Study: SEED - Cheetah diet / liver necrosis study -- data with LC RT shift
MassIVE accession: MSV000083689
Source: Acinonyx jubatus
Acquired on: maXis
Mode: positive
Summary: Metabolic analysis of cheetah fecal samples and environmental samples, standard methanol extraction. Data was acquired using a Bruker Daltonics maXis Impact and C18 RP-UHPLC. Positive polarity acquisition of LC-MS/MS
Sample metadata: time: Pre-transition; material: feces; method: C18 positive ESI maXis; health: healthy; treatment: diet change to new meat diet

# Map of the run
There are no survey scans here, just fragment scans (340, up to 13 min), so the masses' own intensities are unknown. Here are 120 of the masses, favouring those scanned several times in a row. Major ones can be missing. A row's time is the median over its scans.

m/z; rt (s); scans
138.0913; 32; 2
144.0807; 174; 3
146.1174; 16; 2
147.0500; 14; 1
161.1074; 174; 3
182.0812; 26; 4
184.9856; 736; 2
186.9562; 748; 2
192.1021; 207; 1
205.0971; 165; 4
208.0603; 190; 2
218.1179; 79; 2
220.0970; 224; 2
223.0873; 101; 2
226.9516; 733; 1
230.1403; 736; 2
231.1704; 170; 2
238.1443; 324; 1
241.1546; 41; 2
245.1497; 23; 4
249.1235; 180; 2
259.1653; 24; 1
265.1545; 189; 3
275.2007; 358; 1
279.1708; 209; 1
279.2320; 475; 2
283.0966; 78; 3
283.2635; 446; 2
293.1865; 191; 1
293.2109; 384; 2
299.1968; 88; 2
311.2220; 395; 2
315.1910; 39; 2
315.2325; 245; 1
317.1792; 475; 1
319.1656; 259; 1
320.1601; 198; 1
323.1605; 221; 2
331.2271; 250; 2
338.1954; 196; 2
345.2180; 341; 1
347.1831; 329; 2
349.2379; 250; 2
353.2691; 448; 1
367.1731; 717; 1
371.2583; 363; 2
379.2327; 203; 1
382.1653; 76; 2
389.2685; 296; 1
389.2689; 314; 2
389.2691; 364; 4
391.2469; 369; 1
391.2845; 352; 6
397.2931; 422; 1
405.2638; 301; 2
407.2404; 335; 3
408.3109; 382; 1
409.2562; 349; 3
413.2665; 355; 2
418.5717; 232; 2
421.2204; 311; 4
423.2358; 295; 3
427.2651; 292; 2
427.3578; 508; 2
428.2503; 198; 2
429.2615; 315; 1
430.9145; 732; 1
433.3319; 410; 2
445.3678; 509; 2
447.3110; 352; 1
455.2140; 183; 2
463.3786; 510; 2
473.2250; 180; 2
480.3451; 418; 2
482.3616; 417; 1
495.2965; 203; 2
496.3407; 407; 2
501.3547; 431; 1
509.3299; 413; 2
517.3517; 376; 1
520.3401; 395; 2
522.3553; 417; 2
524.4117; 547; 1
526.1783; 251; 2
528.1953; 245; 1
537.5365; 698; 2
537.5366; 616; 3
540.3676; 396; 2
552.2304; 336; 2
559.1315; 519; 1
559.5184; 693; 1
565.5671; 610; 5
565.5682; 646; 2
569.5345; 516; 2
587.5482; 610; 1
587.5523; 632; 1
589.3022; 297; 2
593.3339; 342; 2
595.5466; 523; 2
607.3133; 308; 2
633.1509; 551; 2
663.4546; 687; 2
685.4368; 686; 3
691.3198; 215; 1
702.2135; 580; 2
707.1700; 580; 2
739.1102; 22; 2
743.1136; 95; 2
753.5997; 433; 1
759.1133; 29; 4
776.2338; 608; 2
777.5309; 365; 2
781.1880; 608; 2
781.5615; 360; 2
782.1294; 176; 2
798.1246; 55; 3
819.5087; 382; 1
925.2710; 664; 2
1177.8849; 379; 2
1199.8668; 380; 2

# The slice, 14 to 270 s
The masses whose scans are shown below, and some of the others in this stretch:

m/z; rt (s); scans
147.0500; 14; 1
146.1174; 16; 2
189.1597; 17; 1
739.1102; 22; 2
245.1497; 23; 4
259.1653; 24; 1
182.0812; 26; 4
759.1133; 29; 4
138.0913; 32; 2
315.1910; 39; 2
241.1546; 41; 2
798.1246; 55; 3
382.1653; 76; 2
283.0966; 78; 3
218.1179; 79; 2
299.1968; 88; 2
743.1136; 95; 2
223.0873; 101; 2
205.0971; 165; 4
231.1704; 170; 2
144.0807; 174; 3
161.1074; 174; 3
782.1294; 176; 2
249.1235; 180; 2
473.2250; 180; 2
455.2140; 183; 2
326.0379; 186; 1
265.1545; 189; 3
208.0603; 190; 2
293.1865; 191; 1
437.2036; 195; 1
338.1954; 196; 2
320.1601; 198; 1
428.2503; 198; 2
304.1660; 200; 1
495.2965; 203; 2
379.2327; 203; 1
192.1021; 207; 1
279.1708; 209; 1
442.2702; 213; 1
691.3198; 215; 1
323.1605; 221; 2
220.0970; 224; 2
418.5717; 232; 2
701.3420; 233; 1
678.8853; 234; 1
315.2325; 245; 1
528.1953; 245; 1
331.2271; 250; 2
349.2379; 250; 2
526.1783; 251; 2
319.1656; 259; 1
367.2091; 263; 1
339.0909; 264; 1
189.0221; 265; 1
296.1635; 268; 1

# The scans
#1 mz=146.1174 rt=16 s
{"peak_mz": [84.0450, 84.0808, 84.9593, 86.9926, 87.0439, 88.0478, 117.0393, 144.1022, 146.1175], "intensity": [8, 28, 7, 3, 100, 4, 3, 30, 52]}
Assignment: [M]+ of C7H16NO2; best candidate, uncertain: Acetylcholine, CC(=O)OCC[N+](C)(C)C. (p = 0.57).
Possible structures for C7H16NO2 [M]+ (probability): Acetylcholine, CC(=O)OCC[N+](C)(C)C 57% | Deoxycarnitine, C[N+](C)(C)CCCC(=O)O 9% | none of these 34%
Peak formulas, by exact mass: 84.0450 C4H6NO+ | 84.0808 C5H10N+ loss of C2H6O2 | 87.0439 C4H7O2+ loss of C3H9N | 146.1175 C7H16NO2+ precursor

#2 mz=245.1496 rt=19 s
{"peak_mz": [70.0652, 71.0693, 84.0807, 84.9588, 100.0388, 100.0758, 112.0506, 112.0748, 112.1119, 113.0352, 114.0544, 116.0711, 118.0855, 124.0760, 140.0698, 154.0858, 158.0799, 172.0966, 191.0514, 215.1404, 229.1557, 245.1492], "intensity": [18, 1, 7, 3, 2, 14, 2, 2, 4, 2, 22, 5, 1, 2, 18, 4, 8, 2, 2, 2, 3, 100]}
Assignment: Ion C11H21N2O4+, likely [M]+ of C11H21N2O4; structure open. (p = 0.90). Class: Carboxylic acids and derivatives.
Possible structures for C11H21N2O4 [M]+ (probability): C[N+](C)(C)C(CO)C(=O)N1CCCC1C(=O)O (in silico) 18% | none of these 82%
Peak formulas, by exact mass: 70.0652 C4H8N+ | 84.0807 C5H10N+ | 100.0388 C4H6NO2+ | 100.0758 C5H10NO+ | 112.0748 C6H10NO+ | 112.1119 C7H14N+ | 113.0352 C4H5N2O2+ | 114.0544 C5H8NO2+ | 116.0711 C5H10NO2+ | 118.0855 C5H12NO2+ | 124.0760 C7H10NO+ | 140.0698 C7H10NO2+ | 154.0858 C8H12NO2+ loss of C3H9NO2 | 172.0966 C8H14NO3+ loss of C3H7NO | 245.1492 C11H21N2O4+ precursor

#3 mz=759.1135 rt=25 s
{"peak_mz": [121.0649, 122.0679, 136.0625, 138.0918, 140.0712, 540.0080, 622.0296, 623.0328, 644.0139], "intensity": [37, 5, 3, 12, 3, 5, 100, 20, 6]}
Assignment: By mass alone: 138.0918 C8H12NO+, 121.0649 C8H9O+.

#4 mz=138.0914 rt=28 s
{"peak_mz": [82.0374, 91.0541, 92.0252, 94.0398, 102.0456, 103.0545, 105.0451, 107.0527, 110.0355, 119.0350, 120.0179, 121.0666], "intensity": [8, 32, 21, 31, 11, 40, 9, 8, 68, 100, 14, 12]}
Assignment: The ion is C8H12NO+.

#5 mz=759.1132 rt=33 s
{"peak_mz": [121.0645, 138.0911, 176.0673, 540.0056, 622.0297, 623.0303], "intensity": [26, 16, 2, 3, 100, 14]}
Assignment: By mass alone: 138.0911 C8H12NO+, 121.0645 C8H9O+.

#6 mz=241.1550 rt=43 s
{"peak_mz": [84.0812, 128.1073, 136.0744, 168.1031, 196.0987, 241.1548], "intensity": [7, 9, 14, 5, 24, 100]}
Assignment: Tentative composition C12H21N2O3+.

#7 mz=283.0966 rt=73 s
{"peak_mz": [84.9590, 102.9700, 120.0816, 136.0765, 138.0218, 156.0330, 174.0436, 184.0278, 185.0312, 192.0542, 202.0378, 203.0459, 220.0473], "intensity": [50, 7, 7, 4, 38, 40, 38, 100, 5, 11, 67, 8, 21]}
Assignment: Probably not a sample metabolite as such: calcium adduct ion, CaC11H19N2O4+. (p = 0.78)

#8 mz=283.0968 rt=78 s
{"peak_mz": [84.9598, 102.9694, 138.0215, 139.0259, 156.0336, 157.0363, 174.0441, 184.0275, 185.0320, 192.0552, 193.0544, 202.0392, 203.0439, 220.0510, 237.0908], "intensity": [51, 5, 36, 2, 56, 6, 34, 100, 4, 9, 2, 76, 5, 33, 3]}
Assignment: Probably not a sample metabolite as such: calcium adduct ion, CaC11H19N2O4+. (p = 0.78)

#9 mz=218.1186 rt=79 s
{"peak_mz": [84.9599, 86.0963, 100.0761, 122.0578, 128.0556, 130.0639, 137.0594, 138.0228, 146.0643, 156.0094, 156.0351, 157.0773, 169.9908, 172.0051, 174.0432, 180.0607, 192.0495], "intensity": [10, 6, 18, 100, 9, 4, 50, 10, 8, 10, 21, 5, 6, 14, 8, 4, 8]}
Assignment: By mass alone: 100.0761 C5H10NO+, 86.0963 C5H12N+.

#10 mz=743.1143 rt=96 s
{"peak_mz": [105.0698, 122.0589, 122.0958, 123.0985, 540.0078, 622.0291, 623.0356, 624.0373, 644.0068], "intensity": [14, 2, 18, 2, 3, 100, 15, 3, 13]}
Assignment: By mass alone: 122.0958 C8H12N+, 105.0698 C8H9+.

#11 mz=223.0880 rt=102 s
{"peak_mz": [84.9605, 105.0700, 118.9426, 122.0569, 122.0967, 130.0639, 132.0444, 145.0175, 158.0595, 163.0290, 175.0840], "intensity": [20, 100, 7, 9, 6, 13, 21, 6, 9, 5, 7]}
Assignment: Ranked ion formulas (unconfirmed): C11H12FN2O2+, score 0.33. By mass alone: 105.0700 C8H9+.

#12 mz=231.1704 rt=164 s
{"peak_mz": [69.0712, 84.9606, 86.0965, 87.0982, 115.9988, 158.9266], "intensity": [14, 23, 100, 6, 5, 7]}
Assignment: Tentative composition C11H23N2O3+. (p = 0.69). Class: Carboxylic acids and derivatives.
Possible structures for C11H22N2O3 [M+H]+ (probability): Leucylvaline, CC(C)CC(N)C(=O)NC(C(=O)O)C(C)C 9% | H-Ile-Val-OH, CCC(C)C(N)C(=O)NC(C(=O)O)C(C)C 9% | none of these 82%
Peak formulas, by exact mass: 86.0965 C5H12N+

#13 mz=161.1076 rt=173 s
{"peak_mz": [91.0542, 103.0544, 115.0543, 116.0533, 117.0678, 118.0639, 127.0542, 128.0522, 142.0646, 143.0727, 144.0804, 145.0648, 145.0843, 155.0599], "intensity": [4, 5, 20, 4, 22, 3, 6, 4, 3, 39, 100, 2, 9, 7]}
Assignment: [M+H]+ of C10H12N2, probably Tryptamine, NCCc1c[nH]c2ccccc12. (p = 0.83). Class: Indoles and derivatives.
Possible structures for C10H12N2 [M+H]+ (probability): Tryptamine, NCCc1c[nH]c2ccccc12 83% | none of these 17%
Peak formulas, by exact mass: 103.0544 C8H7+ loss of C2H6N2 | 115.0543 C9H7+ loss of CH6N2 | 143.0727 C10H9N+• | 144.0804 C10H10N+ loss of NH3

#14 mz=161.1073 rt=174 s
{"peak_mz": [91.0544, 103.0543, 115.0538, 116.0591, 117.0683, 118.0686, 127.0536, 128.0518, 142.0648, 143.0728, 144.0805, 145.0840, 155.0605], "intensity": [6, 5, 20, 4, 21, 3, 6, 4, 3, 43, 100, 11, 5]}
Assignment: [M+H]+ of C10H12N2, probably Tryptamine, NCCc1c[nH]c2ccccc12. (p = 0.83). Class: Indoles and derivatives.
Possible structures for C10H12N2 [M+H]+ (probability): Tryptamine, NCCc1c[nH]c2ccccc12 83% | none of these 17%
Peak formulas, by exact mass: 91.0544 C7H7+ loss of C3H6N2 | 103.0543 C8H7+ loss of C2H6N2 | 115.0538 C9H7+ loss of CH6N2 | 143.0728 C10H9N+• | 144.0805 C10H10N+ loss of NH3

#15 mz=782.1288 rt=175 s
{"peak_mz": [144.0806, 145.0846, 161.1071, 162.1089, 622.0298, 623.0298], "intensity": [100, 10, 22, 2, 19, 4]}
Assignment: By mass alone: 161.1071 C10H13N2+, 144.0806 C10H10N+.

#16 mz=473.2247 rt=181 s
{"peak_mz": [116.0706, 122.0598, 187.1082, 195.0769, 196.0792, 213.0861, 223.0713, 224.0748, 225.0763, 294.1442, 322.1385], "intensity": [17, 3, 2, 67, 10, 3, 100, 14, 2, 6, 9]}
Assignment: Tentative composition C20H33N4O9+. Another ion of the same compound would help confirm this. (p = 0.63).
Peak formulas, by exact mass: 116.0706 C5H10NO2+ | 195.0769 C9H11N2O3+ | 223.0713 C10H11N2O4+ | 294.1442 C14H20N3O4+ | 322.1385 C15H20N3O5+

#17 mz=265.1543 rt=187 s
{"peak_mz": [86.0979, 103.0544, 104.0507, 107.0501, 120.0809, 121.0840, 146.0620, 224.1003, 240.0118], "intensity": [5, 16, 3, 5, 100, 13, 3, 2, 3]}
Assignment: Ion C14H21N2O3+, likely [M+H]+ of C14H20N2O3; structure open. A better scan would help confirm this. (p = 0.77).
Possible structures for C14H20N2O3 [M+H]+ (probability): Phenylalanylvaline, CC(C)C(NC(=O)C(N)Cc1ccccc1)C(=O)O 16% | none of these 84%
Peak formulas, by exact mass: 103.0544 C8H7+ | 120.0809 C8H10N+

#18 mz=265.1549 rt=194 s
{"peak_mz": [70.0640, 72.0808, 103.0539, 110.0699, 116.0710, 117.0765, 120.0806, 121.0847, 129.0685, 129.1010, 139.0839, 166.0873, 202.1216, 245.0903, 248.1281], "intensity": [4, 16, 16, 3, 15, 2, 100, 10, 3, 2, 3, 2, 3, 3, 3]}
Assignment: [M+H]+ of C14H20N2O3, probably 2-(5-aminopentanoylamino)-3-phenylpropanoic acid, NCCCCC(=O)NC(Cc1ccccc1)C(=O)O. (p = 0.71). Class: Carboxylic acids and derivatives.
Possible structures for C14H20N2O3 [M+H]+ (probability): 2-(5-aminopentanoylamino)-3-phenylpropanoic acid, NCCCCC(=O)NC(Cc1ccccc1)C(=O)O 71% | none of these 29%
Peak formulas, by exact mass: 72.0808 C4H10N+ | 103.0539 C8H7+ | 116.0710 C5H10NO2+ | 120.0806 C8H10N+ phenylalanine immonium

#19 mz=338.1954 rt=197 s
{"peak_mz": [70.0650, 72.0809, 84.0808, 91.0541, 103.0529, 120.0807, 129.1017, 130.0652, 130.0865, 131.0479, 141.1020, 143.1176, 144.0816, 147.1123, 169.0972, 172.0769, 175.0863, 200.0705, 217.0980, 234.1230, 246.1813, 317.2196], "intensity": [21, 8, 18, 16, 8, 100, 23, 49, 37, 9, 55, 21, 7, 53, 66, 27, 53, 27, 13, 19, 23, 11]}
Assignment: By mass alone: 147.1123 C6H15N2O2+, 143.1176 C7H15N2O+, 141.1020 C7H13N2O+, 130.0865 C6H12NO2+, 130.0652 C9H8N+, 120.0807 C8H10N+, 91.0541 C7H7+, 84.0808 C5H10N+, 72.0809 C4H10N+, 70.0650 C4H8N+. Possible markers: 130.0652 (indole methylene), 120.0807 (phenylalanine immonium), 91.0541 (benzyl or tropylium).

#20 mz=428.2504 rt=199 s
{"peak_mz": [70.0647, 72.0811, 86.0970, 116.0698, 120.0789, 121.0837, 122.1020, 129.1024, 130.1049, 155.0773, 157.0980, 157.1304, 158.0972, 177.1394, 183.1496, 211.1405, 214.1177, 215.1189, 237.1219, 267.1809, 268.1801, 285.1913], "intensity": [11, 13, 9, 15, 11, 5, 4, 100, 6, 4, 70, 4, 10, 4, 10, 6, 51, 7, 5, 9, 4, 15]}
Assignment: Tentatively CC(C)C(NC(=O)CN)C(=O)NCC(=O)NC(C(=O)N1CCCC1C(=O)O)C(C)C or a related isomer (C19H33N5O6, [M+H]+). (p = 0.60). Class: Polypeptides.
Peak formulas, by exact mass: 70.0647 C4H8N+ | 72.0811 C4H10N+ | 86.0970 C5H12N+ | 116.0698 C5H10NO2+ | 129.1024 C6H13N2O+ | 157.0980 C7H13N2O2+ | 158.0972 C11H12N+ | 177.1394 C11H17N2+ | 183.1496 C10H19N2O+ | 211.1405 C6H19N4O4+ | 214.1177 C9H16N3O3+ | 268.1801 C17H22N3+ | 285.1913 C13H25N4O3+

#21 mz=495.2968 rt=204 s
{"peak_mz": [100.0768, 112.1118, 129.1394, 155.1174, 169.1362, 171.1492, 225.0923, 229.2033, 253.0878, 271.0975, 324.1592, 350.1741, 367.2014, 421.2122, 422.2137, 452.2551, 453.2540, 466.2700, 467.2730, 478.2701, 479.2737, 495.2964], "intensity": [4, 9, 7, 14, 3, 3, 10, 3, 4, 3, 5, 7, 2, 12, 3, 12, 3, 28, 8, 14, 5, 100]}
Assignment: Ion C28H39N4O4+, likely [M+H]+ of C28H38N4O4; structure open. (p = 0.77). Class: Macrolactams.
Possible structures for C28H38N4O4 [M+H]+ (probability): O=C1CC2NCCCNCCCCN(CCCN1)C(=O)CCc1ccc(O)c(c1)Oc1ccc2cc1 (in silico) 17% | none of these 83%
Peak formulas, by exact mass: 112.1118 C7H14N+ | 129.1394 C7H17N2+ | 155.1174 C8H15N2O+ | 171.1492 C9H19N2O+ | 253.0878 C19H11N+• | 271.0975 C17H11N4+ | 324.1592 C20H22NO3+ | 350.1741 C22H24NO3+ | 367.2014 C22H27N2O3+ | 421.2122 C25H29N2O4+ loss of C3H10N2 | 452.2551 C26H34N3O4+ loss of C2H5N | 466.2700 C27H36N3O4+ loss of CH3N | 478.2701 C28H36N3O4+ loss of NH3 | 495.2964 C28H39N4O4+ precursor

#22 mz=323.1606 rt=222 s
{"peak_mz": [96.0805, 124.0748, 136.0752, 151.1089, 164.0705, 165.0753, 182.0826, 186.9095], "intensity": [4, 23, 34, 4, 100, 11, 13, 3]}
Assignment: Tentative composition C16H23N2O5+. (p = 0.51).
Peak formulas, by exact mass: 96.0805 C6H10N+ | 124.0748 C7H10NO+ | 136.0752 C8H10NO+ | 164.0705 C9H10NO2+

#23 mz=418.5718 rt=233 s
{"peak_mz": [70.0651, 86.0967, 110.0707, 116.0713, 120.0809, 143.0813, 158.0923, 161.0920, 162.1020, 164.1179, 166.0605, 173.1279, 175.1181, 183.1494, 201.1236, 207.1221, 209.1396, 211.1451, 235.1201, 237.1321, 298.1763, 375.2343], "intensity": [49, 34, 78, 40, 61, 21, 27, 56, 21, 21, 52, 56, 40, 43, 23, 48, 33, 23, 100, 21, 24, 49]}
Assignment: By mass alone: 164.1179 C9H14N3+, 162.1020 C9H12N3+, 161.0920 C6H13N2O3+, 158.0923 C6H12N3O2+, 143.0813 C6H11N2O2+, 120.0809 C8H10N+, 110.0707 C5H8N3+, 86.0967 C5H12N+, 70.0651 C4H8N+. Possible markers: 120.0809 (phenylalanine immonium), 110.0707 (histidine immonium), 86.0967 (leucine or isoleucine immonium).

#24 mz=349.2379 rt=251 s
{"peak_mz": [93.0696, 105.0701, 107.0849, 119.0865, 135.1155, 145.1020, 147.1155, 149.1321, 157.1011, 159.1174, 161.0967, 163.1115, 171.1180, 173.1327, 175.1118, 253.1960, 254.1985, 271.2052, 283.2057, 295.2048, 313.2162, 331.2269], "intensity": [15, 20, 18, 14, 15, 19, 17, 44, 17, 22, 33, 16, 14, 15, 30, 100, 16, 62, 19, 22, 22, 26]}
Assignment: Ion C21H33O4+, likely [M+H]+ of C21H32O4; structure open. (p = 0.81). Class: Steroids and steroid derivatives.
Possible structures for C21H32O4 [M+H]+ (probability): CC(=O)C1(O)CCC2C3CCC4CC(O)CCC4(C)C3C(=O)CC21C 44% | Alfadolone, CC12CC(=O)C3C(CCC4CC(O)CCC43C)C1CCC2C(=O)CO 30% | CC(=O)C1(O)CCC2C3CC(=O)C4CC(O)CCC4(C)C3CCC21C 6% | none of these 20%
Peak formulas, by exact mass: 93.0696 C7H9+ | 105.0701 C8H9+ | 107.0849 C8H11+ | 145.1020 C11H13+ | 149.1321 C11H17+ | 157.1011 C12H13+ | 159.1174 C12H15+ | 161.0967 C11H13O+ | 163.1115 C11H15O+ | 173.1327 C13H17+ | 175.1118 C12H15O+ | 271.2052 C19H27O+ loss of C2H6O3 | 283.2057 C20H27O+ | 295.2048 C21H27O+ loss of 3 H2O | 313.2162 C21H29O2+ loss of 2 H2O | 331.2269 C21H31O3+ loss of H2O

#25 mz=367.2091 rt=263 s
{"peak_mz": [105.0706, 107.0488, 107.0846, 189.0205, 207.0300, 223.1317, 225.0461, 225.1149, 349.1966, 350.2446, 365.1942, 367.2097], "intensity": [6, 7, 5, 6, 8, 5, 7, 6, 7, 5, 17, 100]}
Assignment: Tentative composition C18H32NaO6+.

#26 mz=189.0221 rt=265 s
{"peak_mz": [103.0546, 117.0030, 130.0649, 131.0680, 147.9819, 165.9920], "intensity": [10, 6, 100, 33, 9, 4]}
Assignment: Unassigned.

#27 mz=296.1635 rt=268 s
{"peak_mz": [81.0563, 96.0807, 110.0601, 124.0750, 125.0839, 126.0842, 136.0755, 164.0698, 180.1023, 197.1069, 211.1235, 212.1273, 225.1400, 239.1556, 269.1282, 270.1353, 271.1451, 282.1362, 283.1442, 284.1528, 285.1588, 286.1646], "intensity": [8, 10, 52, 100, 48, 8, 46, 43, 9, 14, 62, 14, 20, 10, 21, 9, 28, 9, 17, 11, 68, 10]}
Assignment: By mass alone: 136.0755 C8H10NO+, 110.0601 C6H8NO+, 96.0807 C6H10N+. Possible markers: 136.0755 (tyrosine immonium).

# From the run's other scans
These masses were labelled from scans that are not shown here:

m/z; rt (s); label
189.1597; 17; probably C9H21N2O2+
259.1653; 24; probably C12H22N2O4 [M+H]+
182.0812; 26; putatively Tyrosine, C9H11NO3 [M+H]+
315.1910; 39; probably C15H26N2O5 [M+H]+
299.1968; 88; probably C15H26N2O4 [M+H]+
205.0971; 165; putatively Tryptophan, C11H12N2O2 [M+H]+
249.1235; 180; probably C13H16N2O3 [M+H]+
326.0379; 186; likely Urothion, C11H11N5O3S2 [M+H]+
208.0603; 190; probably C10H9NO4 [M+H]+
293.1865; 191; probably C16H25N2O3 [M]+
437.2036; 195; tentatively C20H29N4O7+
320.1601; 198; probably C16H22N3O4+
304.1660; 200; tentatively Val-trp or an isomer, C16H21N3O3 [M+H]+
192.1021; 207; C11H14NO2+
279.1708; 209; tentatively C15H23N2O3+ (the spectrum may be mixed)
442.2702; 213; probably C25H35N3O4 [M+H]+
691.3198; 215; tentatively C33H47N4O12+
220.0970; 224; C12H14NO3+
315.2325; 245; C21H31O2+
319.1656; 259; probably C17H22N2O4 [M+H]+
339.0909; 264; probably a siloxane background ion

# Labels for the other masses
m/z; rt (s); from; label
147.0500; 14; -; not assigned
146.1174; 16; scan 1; tentatively Acetylcholine, C7H16NO2 [M]+
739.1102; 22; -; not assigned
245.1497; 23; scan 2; probably C11H21N2O4 [M]+
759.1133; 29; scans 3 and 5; not assigned
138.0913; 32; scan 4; probably C8H12NO+
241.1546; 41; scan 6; tentatively C12H21N2O3+
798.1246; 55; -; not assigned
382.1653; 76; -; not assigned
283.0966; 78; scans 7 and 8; probably a calcium adduct ion
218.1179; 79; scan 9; not assigned
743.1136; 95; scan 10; not assigned
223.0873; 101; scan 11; not assigned
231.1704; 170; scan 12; tentatively C11H23N2O3+
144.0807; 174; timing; probably [M+H-NH3]+ of the molecule that gives 161.1074 (likely Tryptamine)
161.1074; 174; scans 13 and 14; likely Tryptamine, C10H12N2 [M+H]+
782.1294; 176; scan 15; not assigned
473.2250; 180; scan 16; tentatively C20H33N4O9+
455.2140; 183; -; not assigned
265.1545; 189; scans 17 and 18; likely 2-(5-aminopentanoylamino)-3-phenylpropanoic acid, C14H20N2O3 [M+H]+
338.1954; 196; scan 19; not assigned
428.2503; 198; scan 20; tentatively CC(C)C(NC(=O)CN)C(=O)NCC(=O)NC(C(=O)N1CCCC1C(=O)O)C(C)C or an isomer, C19H33N5O6 [M+H]+
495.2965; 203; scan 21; probably C28H38N4O4 [M+H]+
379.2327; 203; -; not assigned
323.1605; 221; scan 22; tentatively C16H23N2O5+
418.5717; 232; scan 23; not assigned
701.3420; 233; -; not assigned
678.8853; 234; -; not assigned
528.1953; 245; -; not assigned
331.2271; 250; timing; probably [M+H-H2O]+ of the molecule that gives 349.2379 (C21H32O4)
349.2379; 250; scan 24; probably C21H32O4 [M+H]+
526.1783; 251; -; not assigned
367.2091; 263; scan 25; tentatively C18H32NaO6+
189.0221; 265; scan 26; not assigned
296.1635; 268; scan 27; not assigned

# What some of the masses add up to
- At 174 s, 2 masses probably come from one molecule, likely Tryptamine (C10H12N2): 161.1074 [M+H]+ and 144.0807 [M+H-NH3]+.
- At 250 s, 2 masses probably come from one molecule, C21H32O4: 349.2379 [M+H]+ and 331.2271 [M+H-H2O]+.